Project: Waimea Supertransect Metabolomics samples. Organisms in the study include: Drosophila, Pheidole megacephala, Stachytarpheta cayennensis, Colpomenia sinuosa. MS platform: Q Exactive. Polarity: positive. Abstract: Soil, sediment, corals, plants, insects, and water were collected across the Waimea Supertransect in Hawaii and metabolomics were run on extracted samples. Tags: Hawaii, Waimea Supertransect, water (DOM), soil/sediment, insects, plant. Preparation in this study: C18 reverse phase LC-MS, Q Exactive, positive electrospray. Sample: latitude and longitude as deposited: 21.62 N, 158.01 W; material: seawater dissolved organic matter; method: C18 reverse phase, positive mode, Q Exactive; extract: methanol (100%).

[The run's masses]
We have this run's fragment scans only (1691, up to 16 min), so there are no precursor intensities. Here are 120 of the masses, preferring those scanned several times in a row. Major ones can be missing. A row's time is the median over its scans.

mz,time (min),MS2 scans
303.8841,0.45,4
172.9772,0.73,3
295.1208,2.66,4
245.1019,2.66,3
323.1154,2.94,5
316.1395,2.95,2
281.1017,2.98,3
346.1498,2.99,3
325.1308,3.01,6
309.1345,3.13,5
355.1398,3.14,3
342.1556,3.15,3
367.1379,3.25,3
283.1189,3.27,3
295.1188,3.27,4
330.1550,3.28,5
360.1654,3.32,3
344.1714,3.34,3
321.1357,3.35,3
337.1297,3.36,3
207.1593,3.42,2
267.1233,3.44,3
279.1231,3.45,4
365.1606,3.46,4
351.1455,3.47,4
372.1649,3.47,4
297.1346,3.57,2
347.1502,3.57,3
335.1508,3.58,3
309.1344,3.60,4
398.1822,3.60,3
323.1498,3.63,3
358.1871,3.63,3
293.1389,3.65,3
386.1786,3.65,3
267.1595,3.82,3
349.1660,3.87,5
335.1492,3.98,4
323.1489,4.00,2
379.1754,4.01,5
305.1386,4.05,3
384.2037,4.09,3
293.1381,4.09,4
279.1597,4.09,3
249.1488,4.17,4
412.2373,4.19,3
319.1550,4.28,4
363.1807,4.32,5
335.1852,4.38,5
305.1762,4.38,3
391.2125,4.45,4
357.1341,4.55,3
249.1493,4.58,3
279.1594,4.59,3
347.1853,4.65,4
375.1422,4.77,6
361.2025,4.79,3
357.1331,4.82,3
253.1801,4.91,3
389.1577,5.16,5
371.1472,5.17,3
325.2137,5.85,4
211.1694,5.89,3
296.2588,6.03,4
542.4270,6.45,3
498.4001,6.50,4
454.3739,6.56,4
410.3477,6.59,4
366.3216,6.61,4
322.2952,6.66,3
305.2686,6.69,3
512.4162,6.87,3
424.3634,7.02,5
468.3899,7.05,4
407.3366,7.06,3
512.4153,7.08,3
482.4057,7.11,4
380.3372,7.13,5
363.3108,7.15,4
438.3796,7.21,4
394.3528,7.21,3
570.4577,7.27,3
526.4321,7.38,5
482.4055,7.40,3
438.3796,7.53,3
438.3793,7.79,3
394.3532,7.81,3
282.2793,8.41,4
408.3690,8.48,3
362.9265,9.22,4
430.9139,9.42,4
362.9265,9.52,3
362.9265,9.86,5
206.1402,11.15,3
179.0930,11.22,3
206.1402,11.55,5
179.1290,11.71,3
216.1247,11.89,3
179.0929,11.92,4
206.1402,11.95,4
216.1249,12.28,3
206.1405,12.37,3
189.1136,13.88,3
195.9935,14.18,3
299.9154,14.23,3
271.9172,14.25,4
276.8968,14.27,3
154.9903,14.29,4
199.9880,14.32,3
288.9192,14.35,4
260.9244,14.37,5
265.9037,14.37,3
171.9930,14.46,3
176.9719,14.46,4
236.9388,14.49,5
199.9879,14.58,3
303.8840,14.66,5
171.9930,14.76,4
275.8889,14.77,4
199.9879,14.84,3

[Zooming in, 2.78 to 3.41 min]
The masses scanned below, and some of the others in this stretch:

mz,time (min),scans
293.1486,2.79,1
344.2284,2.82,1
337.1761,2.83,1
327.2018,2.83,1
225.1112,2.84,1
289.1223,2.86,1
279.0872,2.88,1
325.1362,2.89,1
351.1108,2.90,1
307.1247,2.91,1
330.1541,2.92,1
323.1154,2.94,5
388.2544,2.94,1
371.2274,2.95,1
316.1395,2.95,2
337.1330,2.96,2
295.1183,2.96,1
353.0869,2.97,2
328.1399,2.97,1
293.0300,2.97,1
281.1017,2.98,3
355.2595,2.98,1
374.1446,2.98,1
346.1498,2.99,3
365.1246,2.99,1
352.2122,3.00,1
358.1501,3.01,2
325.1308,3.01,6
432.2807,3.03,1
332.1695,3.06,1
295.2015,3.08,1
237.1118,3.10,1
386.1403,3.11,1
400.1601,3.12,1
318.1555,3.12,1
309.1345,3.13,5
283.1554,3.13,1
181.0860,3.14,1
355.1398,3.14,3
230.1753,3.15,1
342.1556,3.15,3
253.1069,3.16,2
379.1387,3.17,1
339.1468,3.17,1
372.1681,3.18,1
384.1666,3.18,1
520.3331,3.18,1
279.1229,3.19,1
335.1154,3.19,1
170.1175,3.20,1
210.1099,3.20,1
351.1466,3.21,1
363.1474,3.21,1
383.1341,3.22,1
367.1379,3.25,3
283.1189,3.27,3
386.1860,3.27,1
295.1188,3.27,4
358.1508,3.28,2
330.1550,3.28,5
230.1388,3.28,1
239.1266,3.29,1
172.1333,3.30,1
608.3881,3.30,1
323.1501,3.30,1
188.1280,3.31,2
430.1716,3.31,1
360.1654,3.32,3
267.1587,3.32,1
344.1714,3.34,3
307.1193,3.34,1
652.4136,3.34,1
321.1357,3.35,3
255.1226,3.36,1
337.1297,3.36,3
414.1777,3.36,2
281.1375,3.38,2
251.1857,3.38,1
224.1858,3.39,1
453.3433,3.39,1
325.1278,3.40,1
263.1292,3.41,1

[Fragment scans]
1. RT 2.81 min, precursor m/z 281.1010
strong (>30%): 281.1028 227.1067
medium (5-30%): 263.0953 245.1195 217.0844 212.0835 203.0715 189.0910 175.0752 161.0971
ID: Composition C14H17O6+; not identified further.

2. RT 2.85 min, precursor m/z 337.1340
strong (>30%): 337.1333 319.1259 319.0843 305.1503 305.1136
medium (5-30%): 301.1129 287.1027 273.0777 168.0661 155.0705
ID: Reads as calcium adduct ion (CaC11H27N3O4S+). Confidence 0.56.

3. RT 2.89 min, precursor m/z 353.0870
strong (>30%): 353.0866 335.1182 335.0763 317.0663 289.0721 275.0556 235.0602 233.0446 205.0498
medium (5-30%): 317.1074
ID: Likely formula C16H16O9 ([M+H]+, ion C16H17O9+). Confidence 0.84.
Peak assignments:
m/z 353.0866 C16H17O9+ (precursor)
m/z 335.0763 C16H15O8+ (loss of H2O)
m/z 317.0663 C16H13O7+ (loss of 2 H2O)
m/z 289.0721 C15H13O6+ (loss of CH2O2 + H2O)
m/z 275.0556 C14H11O6+ (loss of C2H6O3)
m/z 235.0602 C12H11O5+ (loss of C4H6O4)
m/z 233.0446 C12H9O5+ (loss of C4H8O4)
m/z 205.0498 C11H9O4+ (loss of C5H8O5)
Ranked candidates for C16H16O9 [M+H]+:
Cc1cc(=O)c2c(O)cc(O)c(C3OC(CO)C(O)C(=O)C3O)c2o1 (in silico) 0.11
Auxarthrol C, COc1cc(O)c2c(c1)C(=O)C13OC1(C2=O)C(O)C(O)C(C)(O)C3O 0.06
other 0.83

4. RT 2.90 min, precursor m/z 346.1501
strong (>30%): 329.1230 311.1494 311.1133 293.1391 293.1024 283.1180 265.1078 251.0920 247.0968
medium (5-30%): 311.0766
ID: Likely formula C15H20O8 ([M+NH4]+, ion C15H24NO8+). Confidence 0.96.
Peak assignments:
m/z 329.1230 C15H21O8+ (loss of NH3)
m/z 311.1133 C15H19O7+ (loss of H2O + NH3)
m/z 293.1024 C15H17O6+ (loss of 2 H2O + NH3)
m/z 283.1180 C14H19O6+ (loss of CH5NO2)
m/z 265.1078 C14H17O5+
m/z 251.0920 C13H15O5+
m/z 247.0968 C14H15O4+

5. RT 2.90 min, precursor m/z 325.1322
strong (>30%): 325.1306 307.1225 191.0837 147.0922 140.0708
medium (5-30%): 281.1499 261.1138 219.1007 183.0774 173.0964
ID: Reads as calcium adduct ion (CaC13H23N3O4+). Confidence 0.65.

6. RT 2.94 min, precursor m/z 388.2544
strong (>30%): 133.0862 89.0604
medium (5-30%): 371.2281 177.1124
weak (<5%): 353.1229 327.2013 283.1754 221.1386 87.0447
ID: Best structure, with high confidence: Octaethylene glycol, OCCOCCOCCOCCOCCOCCOCCOCCO (C16H34O9, [M+NH4]+). Confidence 0.91.
Peak assignments:
m/z 371.2281 C16H35O9+ (loss of NH3)
m/z 177.1124 C8H17O4+ (*CCOCCOCCOCCO)
m/z 133.0862 C6H13O3+ (*CCOCCOCCO)
m/z 89.0604 C4H9O2+ (*CCOCCO)
Ranked candidates for C16H34O9 [M+NH4]+:
Octaethylene glycol, OCCOCCOCCOCCOCCOCCOCCOCCO 0.91
other 0.09

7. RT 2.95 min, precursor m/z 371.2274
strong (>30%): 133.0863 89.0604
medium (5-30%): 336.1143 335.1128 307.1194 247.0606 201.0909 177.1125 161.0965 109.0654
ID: Comes out with scan 6, and together they fit one molecule, C16H34O9, as [M+NH4]+ there and [M+H]+ here. The ion is then C16H35O9+.
Peak assignments:
m/z 201.0909 C13H13O2+
m/z 177.1125 C8H17O4+ (loss of C8H18O5)
m/z 161.0965 C11H13O+
m/z 133.0863 C6H13O3+
m/z 109.0654 C7H9O+
m/z 89.0604 C4H9O2+

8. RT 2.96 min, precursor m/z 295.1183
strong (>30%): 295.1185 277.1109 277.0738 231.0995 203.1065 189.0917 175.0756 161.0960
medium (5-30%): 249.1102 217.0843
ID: Composition C15H19O6+; not identified further. May be an in-source fragment. Confidence 0.91.
Peak assignments:
m/z 295.1185 C15H19O6+ (precursor)
m/z 203.1065 C13H15O2+ (loss of C2H4O4)
m/z 189.0917 C12H13O2+ (loss of C3H6O4)
m/z 175.0756 C11H11O2+ (loss of C4H8O4)
m/z 161.0960 C11H13O+ (loss of C4H6O5)

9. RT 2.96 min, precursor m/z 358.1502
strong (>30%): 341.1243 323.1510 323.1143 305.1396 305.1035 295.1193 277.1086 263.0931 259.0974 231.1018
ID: Likely metal adduct ion. Confidence 0.61.

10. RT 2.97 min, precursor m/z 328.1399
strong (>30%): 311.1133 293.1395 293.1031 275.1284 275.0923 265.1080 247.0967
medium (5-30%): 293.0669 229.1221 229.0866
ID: Composition C15H22NO7+; not identified further. Confidence 1.00.
Peak assignments:
m/z 311.1133 C15H19O7+ (loss of NH3)
m/z 293.1031 C15H17O6+ (loss of H2O + NH3)
m/z 275.0923 C15H15O5+ (loss of 2 H2O + NH3)
m/z 265.1080 C14H17O5+ (loss of CH5NO2)
m/z 247.0967 C14H15O4+
m/z 229.0866 C14H13O3+

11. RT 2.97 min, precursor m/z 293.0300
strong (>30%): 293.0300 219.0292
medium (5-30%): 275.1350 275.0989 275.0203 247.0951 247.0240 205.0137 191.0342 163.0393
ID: Likely formula C13H8O8 ([M+H]+, ion C13H9O8+). Confidence 0.76.
Peak assignments:
m/z 293.0300 C13H9O8+ (precursor)
m/z 275.0203 C13H7O7+ (loss of H2O)
m/z 247.0240 C12H7O6+ (loss of CH2O2)
m/z 219.0292 C11H7O5+ (loss of C2H2O3)
m/z 191.0342 C10H7O4+ (loss of C3H2O4)
m/z 163.0393 C9H7O3+ (loss of C4H2O5)

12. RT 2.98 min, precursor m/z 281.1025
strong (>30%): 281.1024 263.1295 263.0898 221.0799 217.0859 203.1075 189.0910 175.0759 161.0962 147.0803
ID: Likely formula C14H16O6 ([M+H]+, ion C14H17O6+). Confidence 0.79.
Peak assignments:
m/z 281.1024 C14H17O6+ (precursor)
m/z 217.0859 C13H13O3+ (loss of CH2O2 + H2O)
m/z 203.1075 C13H15O2+ (loss of CH2O4)
m/z 189.0910 C12H13O2+ (loss of C2H4O4)
m/z 175.0759 C11H11O2+ (loss of C3H6O4)
m/z 161.0962 C11H13O+ (loss of C3H4O5)
m/z 147.0803 C10H11O+ (loss of C4H6O5)

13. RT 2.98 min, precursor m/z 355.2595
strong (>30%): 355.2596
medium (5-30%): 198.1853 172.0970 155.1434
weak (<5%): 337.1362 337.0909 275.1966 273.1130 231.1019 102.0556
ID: Best ion formula, uncertain: C19H35N2O4+. This ion alone may not settle the call. Confidence 0.63.
Peak assignments:
m/z 355.2596 C19H35N2O4+ (precursor)
m/z 275.1966 C13H27N2O4+ (loss of C6H8)
m/z 198.1853 C12H24NO+ (loss of C7H11NO3)
m/z 172.0970 C8H14NO3+ (loss of C11H21NO)
m/z 155.1434 C10H19O+
m/z 102.0556 C4H8NO2+

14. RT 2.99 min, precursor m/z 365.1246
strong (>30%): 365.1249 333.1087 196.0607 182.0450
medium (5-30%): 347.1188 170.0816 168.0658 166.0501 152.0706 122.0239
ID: Best ion formula, uncertain: C18H22ClN2O4+. This scan alone may not settle the call. Confidence 0.64.
Peak assignments:
m/z 365.1249 C18H22ClN2O4+ (precursor)
m/z 196.0607 C9H10NO4+ (loss of C9H12ClN)
m/z 182.0450 C8H8NO4+ (loss of C10H14ClN)
m/z 170.0816 C8H12NO3+ (loss of C10H10ClNO)
m/z 168.0658 C8H10NO3+ (loss of C10H12ClNO)
m/z 166.0501 C8H8NO3+ (loss of C10H14ClNO)
m/z 152.0706 C8H10NO2+
m/z 122.0239 C6H4NO2+
Ranked candidates for C18H21ClN2O4 [M+H]+:
COCC1CCCN1C(=O)c1onc(-c2ccc(Cl)cc2)c1C(C)O 0.20
COCC1CCCN1C(=O)c1c(-c2ccc(Cl)cc2)noc1C(C)O 0.16
other 0.64

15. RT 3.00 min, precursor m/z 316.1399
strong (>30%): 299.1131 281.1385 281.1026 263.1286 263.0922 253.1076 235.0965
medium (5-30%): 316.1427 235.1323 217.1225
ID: Likely formula C14H18O7 ([M+NH4]+, ion C14H22NO7+). Confidence 0.97.
Peak assignments:
m/z 316.1427 C14H22NO7+ (precursor)
m/z 299.1131 C14H19O7+ (loss of NH3)
m/z 281.1026 C14H17O6+ (loss of H2O + NH3)
m/z 263.0922 C14H15O5+ (loss of 2 H2O + NH3)
m/z 253.1076 C13H17O5+ (loss of CH5NO2)
m/z 235.0965 C13H15O4+

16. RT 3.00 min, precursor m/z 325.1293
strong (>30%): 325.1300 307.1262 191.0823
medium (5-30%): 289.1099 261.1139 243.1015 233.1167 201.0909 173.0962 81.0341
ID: Composition C16H21O7+; not identified further. May be an in-source fragment. Confidence 0.97.
Peak assignments:
m/z 325.1300 C16H21O7+ (precursor)
m/z 261.1139 C15H17O4+ (loss of CH2O2 + H2O)
m/z 243.1015 C15H15O3+
m/z 201.0909 C13H13O2+ (loss of C3H8O5)
m/z 173.0962 C12H13O+ (loss of C4H8O6)
m/z 81.0341 C5H5O+

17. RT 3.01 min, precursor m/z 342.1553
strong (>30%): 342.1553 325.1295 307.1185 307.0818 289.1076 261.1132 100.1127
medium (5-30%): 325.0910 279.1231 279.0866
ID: Likely metal adduct ion. Confidence 0.61.

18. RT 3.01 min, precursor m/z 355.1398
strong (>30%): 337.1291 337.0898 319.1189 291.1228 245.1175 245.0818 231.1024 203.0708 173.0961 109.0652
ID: Best ion formula, uncertain: C17H23O8+. Confidence 0.88.
Peak assignments:
m/z 337.1291 C17H21O7+ (loss of H2O)
m/z 319.1189 C17H19O6+ (loss of 2 H2O)
m/z 291.1228 C16H19O5+ (loss of CH2O2 + H2O)
m/z 245.1175 C15H17O3+ (loss of C2H6O5)
m/z 245.0818 C14H13O4+
m/z 231.1024 C14H15O3+ (loss of C3H8O5)
m/z 203.0708 C12H11O3+ (loss of C5H12O5)
m/z 173.0961 C12H13O+ (loss of C5H10O7)
m/z 109.0652 C7H9O+

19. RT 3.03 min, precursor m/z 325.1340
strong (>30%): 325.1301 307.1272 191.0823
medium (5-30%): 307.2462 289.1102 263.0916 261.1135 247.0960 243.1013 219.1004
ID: Reads as calcium adduct ion (CaC10H27N3O4S+). Confidence 0.59.

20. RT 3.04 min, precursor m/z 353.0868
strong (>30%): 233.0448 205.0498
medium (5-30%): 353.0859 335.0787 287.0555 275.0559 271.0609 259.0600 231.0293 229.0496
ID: Composition C16H17O9+; not identified further. Confidence 1.00.
Peak assignments:
m/z 353.0859 C16H17O9+ (precursor)
m/z 335.0787 C16H15O8+ (loss of H2O)
m/z 287.0555 C15H11O6+
m/z 275.0559 C14H11O6+ (loss of C2H6O3)
m/z 271.0609 C15H11O5+
m/z 259.0600 C14H11O5+ (loss of C2H6O4)
m/z 233.0448 C12H9O5+ (loss of C4H8O4)
m/z 231.0293 C12H7O5+ (loss of C4H10O4)
m/z 229.0496 C13H9O4+ (loss of C3H8O5)
m/z 205.0498 C11H9O4+ (loss of C5H8O5)

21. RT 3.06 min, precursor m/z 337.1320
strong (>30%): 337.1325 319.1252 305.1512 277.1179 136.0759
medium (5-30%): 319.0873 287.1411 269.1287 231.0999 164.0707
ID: No formula scored well. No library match.

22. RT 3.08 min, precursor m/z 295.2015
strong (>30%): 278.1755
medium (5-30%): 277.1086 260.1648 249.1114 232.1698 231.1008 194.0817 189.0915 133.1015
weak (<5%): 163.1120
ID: Composition C16H27N2O3+; not identified further. Confidence 0.98.
Peak assignments:
m/z 278.1755 C16H24NO3+ (loss of NH3)
m/z 260.1648 C16H22NO2+ (loss of H2O + NH3)
m/z 232.1698 C15H22NO+ (loss of CH5NO2)
m/z 194.0817 C10H12NO3+ (loss of C6H15N)
m/z 163.1120 C11H15O+ (loss of C5H12N2O2)
m/z 133.1015 C10H13+ (loss of C6H14N2O3)

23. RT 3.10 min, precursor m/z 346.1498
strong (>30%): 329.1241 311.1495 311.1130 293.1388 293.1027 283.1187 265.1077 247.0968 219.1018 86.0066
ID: Likely formula C15H20O8 ([M+NH4]+, ion C15H24NO8+). Confidence 0.95.
Peak assignments:
m/z 329.1241 C15H21O8+ (loss of NH3)
m/z 311.1130 C15H19O7+ (loss of H2O + NH3)
m/z 293.1027 C15H17O6+ (loss of 2 H2O + NH3)
m/z 283.1187 C14H19O6+ (loss of CH5NO2)
m/z 265.1077 C14H17O5+
m/z 247.0968 C14H15O4+
m/z 219.1018 C13H15O3+

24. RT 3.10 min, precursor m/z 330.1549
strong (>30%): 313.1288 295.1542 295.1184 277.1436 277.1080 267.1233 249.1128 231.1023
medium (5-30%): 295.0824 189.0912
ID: Likely formula C15H20O7 ([M+NH4]+, ion C15H24NO7+). Confidence 0.98.
Peak assignments:
m/z 313.1288 C15H21O7+ (loss of NH3)
m/z 295.1184 C15H19O6+ (loss of H2O + NH3)
m/z 277.1080 C15H17O5+ (loss of 2 H2O + NH3)
m/z 267.1233 C14H19O5+ (loss of CH5NO2)
m/z 249.1128 C14H17O4+
m/z 231.1023 C14H15O3+
m/z 189.0912 C12H13O2+

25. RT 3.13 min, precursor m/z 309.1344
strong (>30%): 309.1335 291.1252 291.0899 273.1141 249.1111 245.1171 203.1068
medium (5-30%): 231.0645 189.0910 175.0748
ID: Composition C16H21O6+; not identified further. This scan alone may not settle the call. Confidence 0.94.
Peak assignments:
m/z 309.1335 C16H21O6+ (precursor)
m/z 273.1141 C16H17O4+ (loss of 2 H2O)
m/z 245.1171 C15H17O3+ (loss of CH2O2 + H2O)
m/z 203.1068 C13H15O2+ (loss of C3H6O4)
m/z 189.0910 C12H13O2+ (loss of C4H8O4)

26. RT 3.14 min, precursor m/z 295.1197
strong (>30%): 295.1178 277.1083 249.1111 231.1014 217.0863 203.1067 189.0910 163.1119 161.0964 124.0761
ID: Comes out with scan 24, and together they fit one molecule, C15H20O7, as [M+NH4]+ there and [M+H-H2O]+ here. Going by this scan only: Fragments with one fitting formula: 124.0761 C7H10NO+. Candidate ion formulas, none certain: C16H15N4O2+ 0.40. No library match.

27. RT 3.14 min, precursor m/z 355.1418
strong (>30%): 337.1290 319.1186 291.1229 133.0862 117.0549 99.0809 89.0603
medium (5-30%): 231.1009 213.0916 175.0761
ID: Fragments with one fitting formula: 117.0549 C5H9O3+, 99.0809 C6H11O+, 89.0603 C4H9O2+. Commonly read as 89.0603 (polyethylene glycol unit), though other structures fit. No formula scored well. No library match.

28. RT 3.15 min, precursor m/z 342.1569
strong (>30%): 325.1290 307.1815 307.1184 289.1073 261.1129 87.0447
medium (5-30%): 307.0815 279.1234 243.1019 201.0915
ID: Likely formula C16H20O7 ([M+NH4]+, ion C16H24NO7+). Confidence 0.96.
Peak assignments:
m/z 325.1290 C16H21O7+ (loss of NH3)
m/z 307.1184 C16H19O6+ (loss of H2O + NH3)
m/z 289.1073 C16H17O5+ (loss of 2 H2O + NH3)
m/z 279.1234 C15H19O5+ (loss of CH5NO2)
m/z 261.1129 C15H17O4+
m/z 243.1019 C15H15O3+
m/z 201.0915 C13H13O2+
m/z 87.0447 C4H7O2+

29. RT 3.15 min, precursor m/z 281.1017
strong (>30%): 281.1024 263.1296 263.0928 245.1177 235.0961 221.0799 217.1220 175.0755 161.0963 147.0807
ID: Appears at about the same time as scan 15, and together they fit one molecule, C14H18O7, as [M+NH4]+ there and [M+H-H2O]+ here. So this ion is probably C14H17O6+.
Peak assignments:
m/z 281.1024 C14H17O6+ (precursor)
m/z 263.0928 C14H15O5+ (loss of H2O)
m/z 175.0755 C11H11O2+ (loss of C3H6O4)
m/z 161.0963 C11H13O+ (loss of C3H4O5)
m/z 147.0807 C10H11O+ (loss of C4H6O5)

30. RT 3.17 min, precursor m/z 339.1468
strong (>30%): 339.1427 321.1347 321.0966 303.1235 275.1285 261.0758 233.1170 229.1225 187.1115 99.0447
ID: Reads as calcium adduct ion (CaC17H26NO2Na+). Confidence 0.54.

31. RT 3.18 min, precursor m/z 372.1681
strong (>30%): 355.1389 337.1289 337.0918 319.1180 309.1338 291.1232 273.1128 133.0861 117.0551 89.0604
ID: Likely formula C17H22O8 ([M+NH4]+, ion C17H26NO8+). Confidence 0.97.
Peak assignments:
m/z 355.1389 C17H23O8+ (loss of NH3)
m/z 337.1289 C17H21O7+ (loss of H2O + NH3)
m/z 319.1180 C17H19O6+ (loss of 2 H2O + NH3)
m/z 309.1338 C16H21O6+ (loss of CH5NO2)
m/z 291.1232 C16H19O5+
m/z 273.1128 C16H17O4+
m/z 133.0861 C6H13O3+
m/z 117.0551 C5H9O3+
m/z 89.0604 C4H9O2+

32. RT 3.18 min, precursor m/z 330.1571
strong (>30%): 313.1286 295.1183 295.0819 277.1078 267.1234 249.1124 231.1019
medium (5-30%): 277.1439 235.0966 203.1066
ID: Likely formula C15H20O7 ([M+NH4]+, ion C15H24NO7+). Confidence 0.98.
Peak assignments:
m/z 313.1286 C15H21O7+ (loss of NH3)
m/z 295.1183 C15H19O6+ (loss of H2O + NH3)
m/z 277.1078 C15H17O5+ (loss of 2 H2O + NH3)
m/z 267.1234 C14H19O5+ (loss of CH5NO2)
m/z 249.1124 C14H17O4+
m/z 235.0966 C13H15O4+
m/z 231.1019 C14H15O3+
m/z 203.1066 C13H15O2+

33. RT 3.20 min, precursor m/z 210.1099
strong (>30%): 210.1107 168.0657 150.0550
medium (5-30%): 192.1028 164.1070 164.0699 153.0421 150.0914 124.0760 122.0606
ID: Composition C9H17NNaO3+; not identified further. This ion alone may not settle the call.

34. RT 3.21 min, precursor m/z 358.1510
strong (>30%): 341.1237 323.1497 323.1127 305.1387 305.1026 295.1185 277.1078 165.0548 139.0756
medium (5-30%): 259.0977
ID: Likely formula C16H20O8 ([M+NH4]+, ion C16H24NO8+). Confidence 0.93.
Peak assignments:
m/z 341.1237 C16H21O8+ (loss of NH3)
m/z 323.1127 C16H19O7+ (loss of H2O + NH3)
m/z 305.1026 C16H17O6+ (loss of 2 H2O + NH3)
m/z 295.1185 C15H19O6+ (loss of CH5NO2)
m/z 277.1078 C15H17O5+
m/z 259.0977 C15H15O4+
m/z 165.0548 C9H9O3+ (loss of C7H15NO5)
m/z 139.0756 C8H11O2+

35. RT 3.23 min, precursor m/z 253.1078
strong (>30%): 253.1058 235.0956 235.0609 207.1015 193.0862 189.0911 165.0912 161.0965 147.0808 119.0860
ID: Precursor loses C2H4O2 to 193.0862, CH2O2 + H2O to 189.0911. Fragments with one fitting formula: 119.0860 C9H11+. No formula scored well. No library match.

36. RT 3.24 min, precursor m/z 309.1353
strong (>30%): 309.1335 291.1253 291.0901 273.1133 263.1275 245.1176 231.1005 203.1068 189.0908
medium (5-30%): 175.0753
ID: Likely formula C16H20O6 ([M+H]+, ion C16H21O6+). Confidence 0.77.
Peak assignments:
m/z 309.1335 C16H21O6+ (precursor)
m/z 273.1133 C16H17O4+ (loss of 2 H2O)
m/z 245.1176 C15H17O3+ (loss of CH2O2 + H2O)
m/z 203.1068 C13H15O2+ (loss of C3H6O4)
m/z 189.0908 C12H13O2+ (loss of C4H8O4)
m/z 175.0753 C11H11O2+ (loss of C5H10O4)

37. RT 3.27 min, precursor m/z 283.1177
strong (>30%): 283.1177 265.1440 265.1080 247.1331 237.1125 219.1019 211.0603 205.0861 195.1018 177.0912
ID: Composition C14H19O6+; not identified further. Confidence 0.99.
Peak assignments:
m/z 283.1177 C14H19O6+ (precursor)
m/z 265.1080 C14H17O5+ (loss of H2O)
m/z 237.1125 C13H17O4+ (loss of CH2O2)
m/z 219.1019 C13H15O3+ (loss of CH2O2 + H2O)
m/z 211.0603 C10H11O5+ (loss of C4H8O)
m/z 205.0861 C12H13O3+ (loss of C2H6O3)
m/z 195.1018 C11H15O3+ (loss of C3H4O3)
m/z 177.0912 C11H13O2+ (loss of C3H6O4)

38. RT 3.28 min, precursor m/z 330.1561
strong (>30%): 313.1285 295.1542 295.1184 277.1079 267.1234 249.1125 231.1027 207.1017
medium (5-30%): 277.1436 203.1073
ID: Likely formula C15H20O7 ([M+NH4]+, ion C15H24NO7+). Confidence 0.97.
Peak assignments:
m/z 313.1285 C15H21O7+ (loss of NH3)
m/z 295.1184 C15H19O6+ (loss of H2O + NH3)
m/z 277.1079 C15H17O5+ (loss of 2 H2O + NH3)
m/z 267.1234 C14H19O5+ (loss of CH5NO2)
m/z 249.1125 C14H17O4+
m/z 231.1027 C14H15O3+
m/z 207.1017 C12H15O3+ (loss of C3H9NO4)
m/z 203.1073 C13H15O2+

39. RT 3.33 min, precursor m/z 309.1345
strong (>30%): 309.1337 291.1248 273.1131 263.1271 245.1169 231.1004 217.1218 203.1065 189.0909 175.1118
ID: Reads as calcium adduct ion (CaC13H26O4Na+). Confidence 0.61.

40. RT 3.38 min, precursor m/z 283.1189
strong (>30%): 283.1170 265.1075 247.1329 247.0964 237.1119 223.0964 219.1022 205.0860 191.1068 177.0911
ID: Tentatively CC1CCC2C(=O)C(=O)OC3OC4(C)CCC1C32OO4 or a related isomer (C14H18O6, [M+H]+). Confidence 0.51.
Peak assignments:
m/z 283.1170 C14H19O6+ (precursor)
m/z 265.1075 C14H17O5+ (loss of H2O)
m/z 247.0964 C14H15O4+ (loss of 2 H2O)
m/z 223.0964 C12H15O4+ (loss of C2H4O2)
m/z 219.1022 C13H15O3+ (loss of CH2O2 + H2O)
m/z 205.0860 C12H13O3+ (loss of C2H6O3)
m/z 191.1068 C12H15O2+ (loss of C2H4O4)
m/z 177.0911 C11H13O2+ (loss of C3H6O4)
Ranked candidates for C14H18O6 [M+H]+:
CC1CCC2C(=O)C(=O)OC3OC4(C)CCC1C32OO4 0.21
other 0.79

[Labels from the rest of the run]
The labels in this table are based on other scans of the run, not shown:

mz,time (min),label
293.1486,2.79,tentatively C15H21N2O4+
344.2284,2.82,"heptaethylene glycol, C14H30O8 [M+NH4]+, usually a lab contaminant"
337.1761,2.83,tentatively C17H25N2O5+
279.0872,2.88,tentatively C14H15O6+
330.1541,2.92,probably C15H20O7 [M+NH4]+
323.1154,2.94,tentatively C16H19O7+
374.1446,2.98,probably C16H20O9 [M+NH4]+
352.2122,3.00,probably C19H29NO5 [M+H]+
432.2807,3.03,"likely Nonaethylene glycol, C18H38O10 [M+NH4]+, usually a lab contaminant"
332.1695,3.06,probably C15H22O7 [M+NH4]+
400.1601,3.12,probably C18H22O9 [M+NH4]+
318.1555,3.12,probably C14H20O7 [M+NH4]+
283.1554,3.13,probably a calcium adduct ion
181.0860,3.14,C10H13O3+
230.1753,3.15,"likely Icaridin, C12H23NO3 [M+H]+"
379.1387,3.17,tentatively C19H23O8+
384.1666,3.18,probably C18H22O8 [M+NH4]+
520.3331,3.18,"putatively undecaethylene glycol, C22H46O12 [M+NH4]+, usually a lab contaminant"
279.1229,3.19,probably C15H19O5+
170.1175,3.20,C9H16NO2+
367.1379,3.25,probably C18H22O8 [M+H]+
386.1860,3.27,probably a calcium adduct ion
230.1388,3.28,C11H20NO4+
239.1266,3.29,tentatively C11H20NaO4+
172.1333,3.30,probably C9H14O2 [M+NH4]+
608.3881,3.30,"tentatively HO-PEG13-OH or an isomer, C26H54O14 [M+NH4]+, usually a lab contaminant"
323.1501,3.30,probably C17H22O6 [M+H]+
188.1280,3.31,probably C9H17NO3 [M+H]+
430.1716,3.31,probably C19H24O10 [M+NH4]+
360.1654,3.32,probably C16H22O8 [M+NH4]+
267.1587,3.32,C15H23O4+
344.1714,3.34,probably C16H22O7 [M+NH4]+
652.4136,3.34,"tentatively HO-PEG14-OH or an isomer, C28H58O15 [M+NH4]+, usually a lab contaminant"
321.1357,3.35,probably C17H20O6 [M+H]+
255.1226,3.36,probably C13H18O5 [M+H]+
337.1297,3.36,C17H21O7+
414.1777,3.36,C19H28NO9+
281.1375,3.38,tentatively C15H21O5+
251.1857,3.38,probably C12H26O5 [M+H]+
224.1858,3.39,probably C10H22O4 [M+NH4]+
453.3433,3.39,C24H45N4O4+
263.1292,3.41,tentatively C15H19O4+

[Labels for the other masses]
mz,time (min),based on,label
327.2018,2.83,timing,"probably [M+H]+ of the molecule that gives 344.2284 (heptaethylene glycol), usually a lab contaminant"
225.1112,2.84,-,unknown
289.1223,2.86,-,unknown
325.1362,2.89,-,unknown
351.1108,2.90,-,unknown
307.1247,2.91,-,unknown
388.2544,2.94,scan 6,"Octaethylene glycol, C16H34O9 [M+NH4]+, usually a lab contaminant"
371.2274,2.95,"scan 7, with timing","probably [M+H]+ of the molecule that gives 388.2544 (Octaethylene glycol), usually a lab contaminant"
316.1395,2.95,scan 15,probably C14H18O7 [M+NH4]+
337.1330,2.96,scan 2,probably a calcium adduct ion
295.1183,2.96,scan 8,probably C15H19O6+
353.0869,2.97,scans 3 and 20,probably C16H16O9 [M+H]+
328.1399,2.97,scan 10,C15H22NO7+
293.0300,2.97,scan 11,probably C13H8O8 [M+H]+
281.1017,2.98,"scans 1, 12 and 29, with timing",probably [M+H-H2O]+ of the molecule that gives 316.1395 (C14H18O7)
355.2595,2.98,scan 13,tentatively C19H35N2O4+
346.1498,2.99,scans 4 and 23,probably C15H20O8 [M+NH4]+
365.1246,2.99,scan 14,tentatively C18H22ClN2O4+
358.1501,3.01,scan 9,probably a metal adduct ion
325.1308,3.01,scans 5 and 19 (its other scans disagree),probably a calcium adduct ion
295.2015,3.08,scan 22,C16H27N2O3+
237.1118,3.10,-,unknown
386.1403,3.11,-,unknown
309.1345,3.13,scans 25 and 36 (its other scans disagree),probably C16H20O6 [M+H]+
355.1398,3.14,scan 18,tentatively C17H23O8+
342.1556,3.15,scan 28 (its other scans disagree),probably C16H20O7 [M+NH4]+
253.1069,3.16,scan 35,unknown
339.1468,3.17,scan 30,probably a calcium adduct ion
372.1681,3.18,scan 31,probably C17H22O8 [M+NH4]+
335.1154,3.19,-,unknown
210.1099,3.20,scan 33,probably C9H17NNaO3+
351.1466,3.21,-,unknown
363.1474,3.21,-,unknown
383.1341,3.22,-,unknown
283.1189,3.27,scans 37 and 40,"tentatively CC1CCC2C(=O)C(=O)OC3OC4(C)CCC1C32OO4 or an isomer, C14H18O6 [M+H]+"
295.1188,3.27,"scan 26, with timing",probably [M+H-H2O]+ of the molecule that gives 330.1550 (C15H20O7)
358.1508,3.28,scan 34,probably C16H20O8 [M+NH4]+
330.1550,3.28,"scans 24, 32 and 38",probably C15H20O7 [M+NH4]+
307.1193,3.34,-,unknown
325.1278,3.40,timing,probably [M+H-H2O]+ of the molecule that gives 360.1654 (C16H22O8)

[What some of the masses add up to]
- At 2.82 min, 2 masses probably come from one molecule, heptaethylene glycol (C14H30O8), usually a lab contaminant: 344.2284 [M+NH4]+ and 327.2018 [M+H]+.
- At 2.94 min, 2 masses probably come from one molecule, Octaethylene glycol (C16H34O9), usually a lab contaminant: 388.2544 [M+NH4]+ and 371.2274 [M+H]+.
- At 2.95 min, 2 masses probably come from one molecule, C14H18O7: 316.1395 [M+NH4]+ and 281.1017 [M+H-H2O]+.
- At 3.28 min, 2 masses probably come from one molecule, C15H20O7: 330.1550 [M+NH4]+ and 295.1188 [M+H-H2O]+.
- At 3.32 min, 2 masses probably come from one molecule, C16H22O8: 360.1654 [M+NH4]+ and 325.1278 [M+H-H2O]+.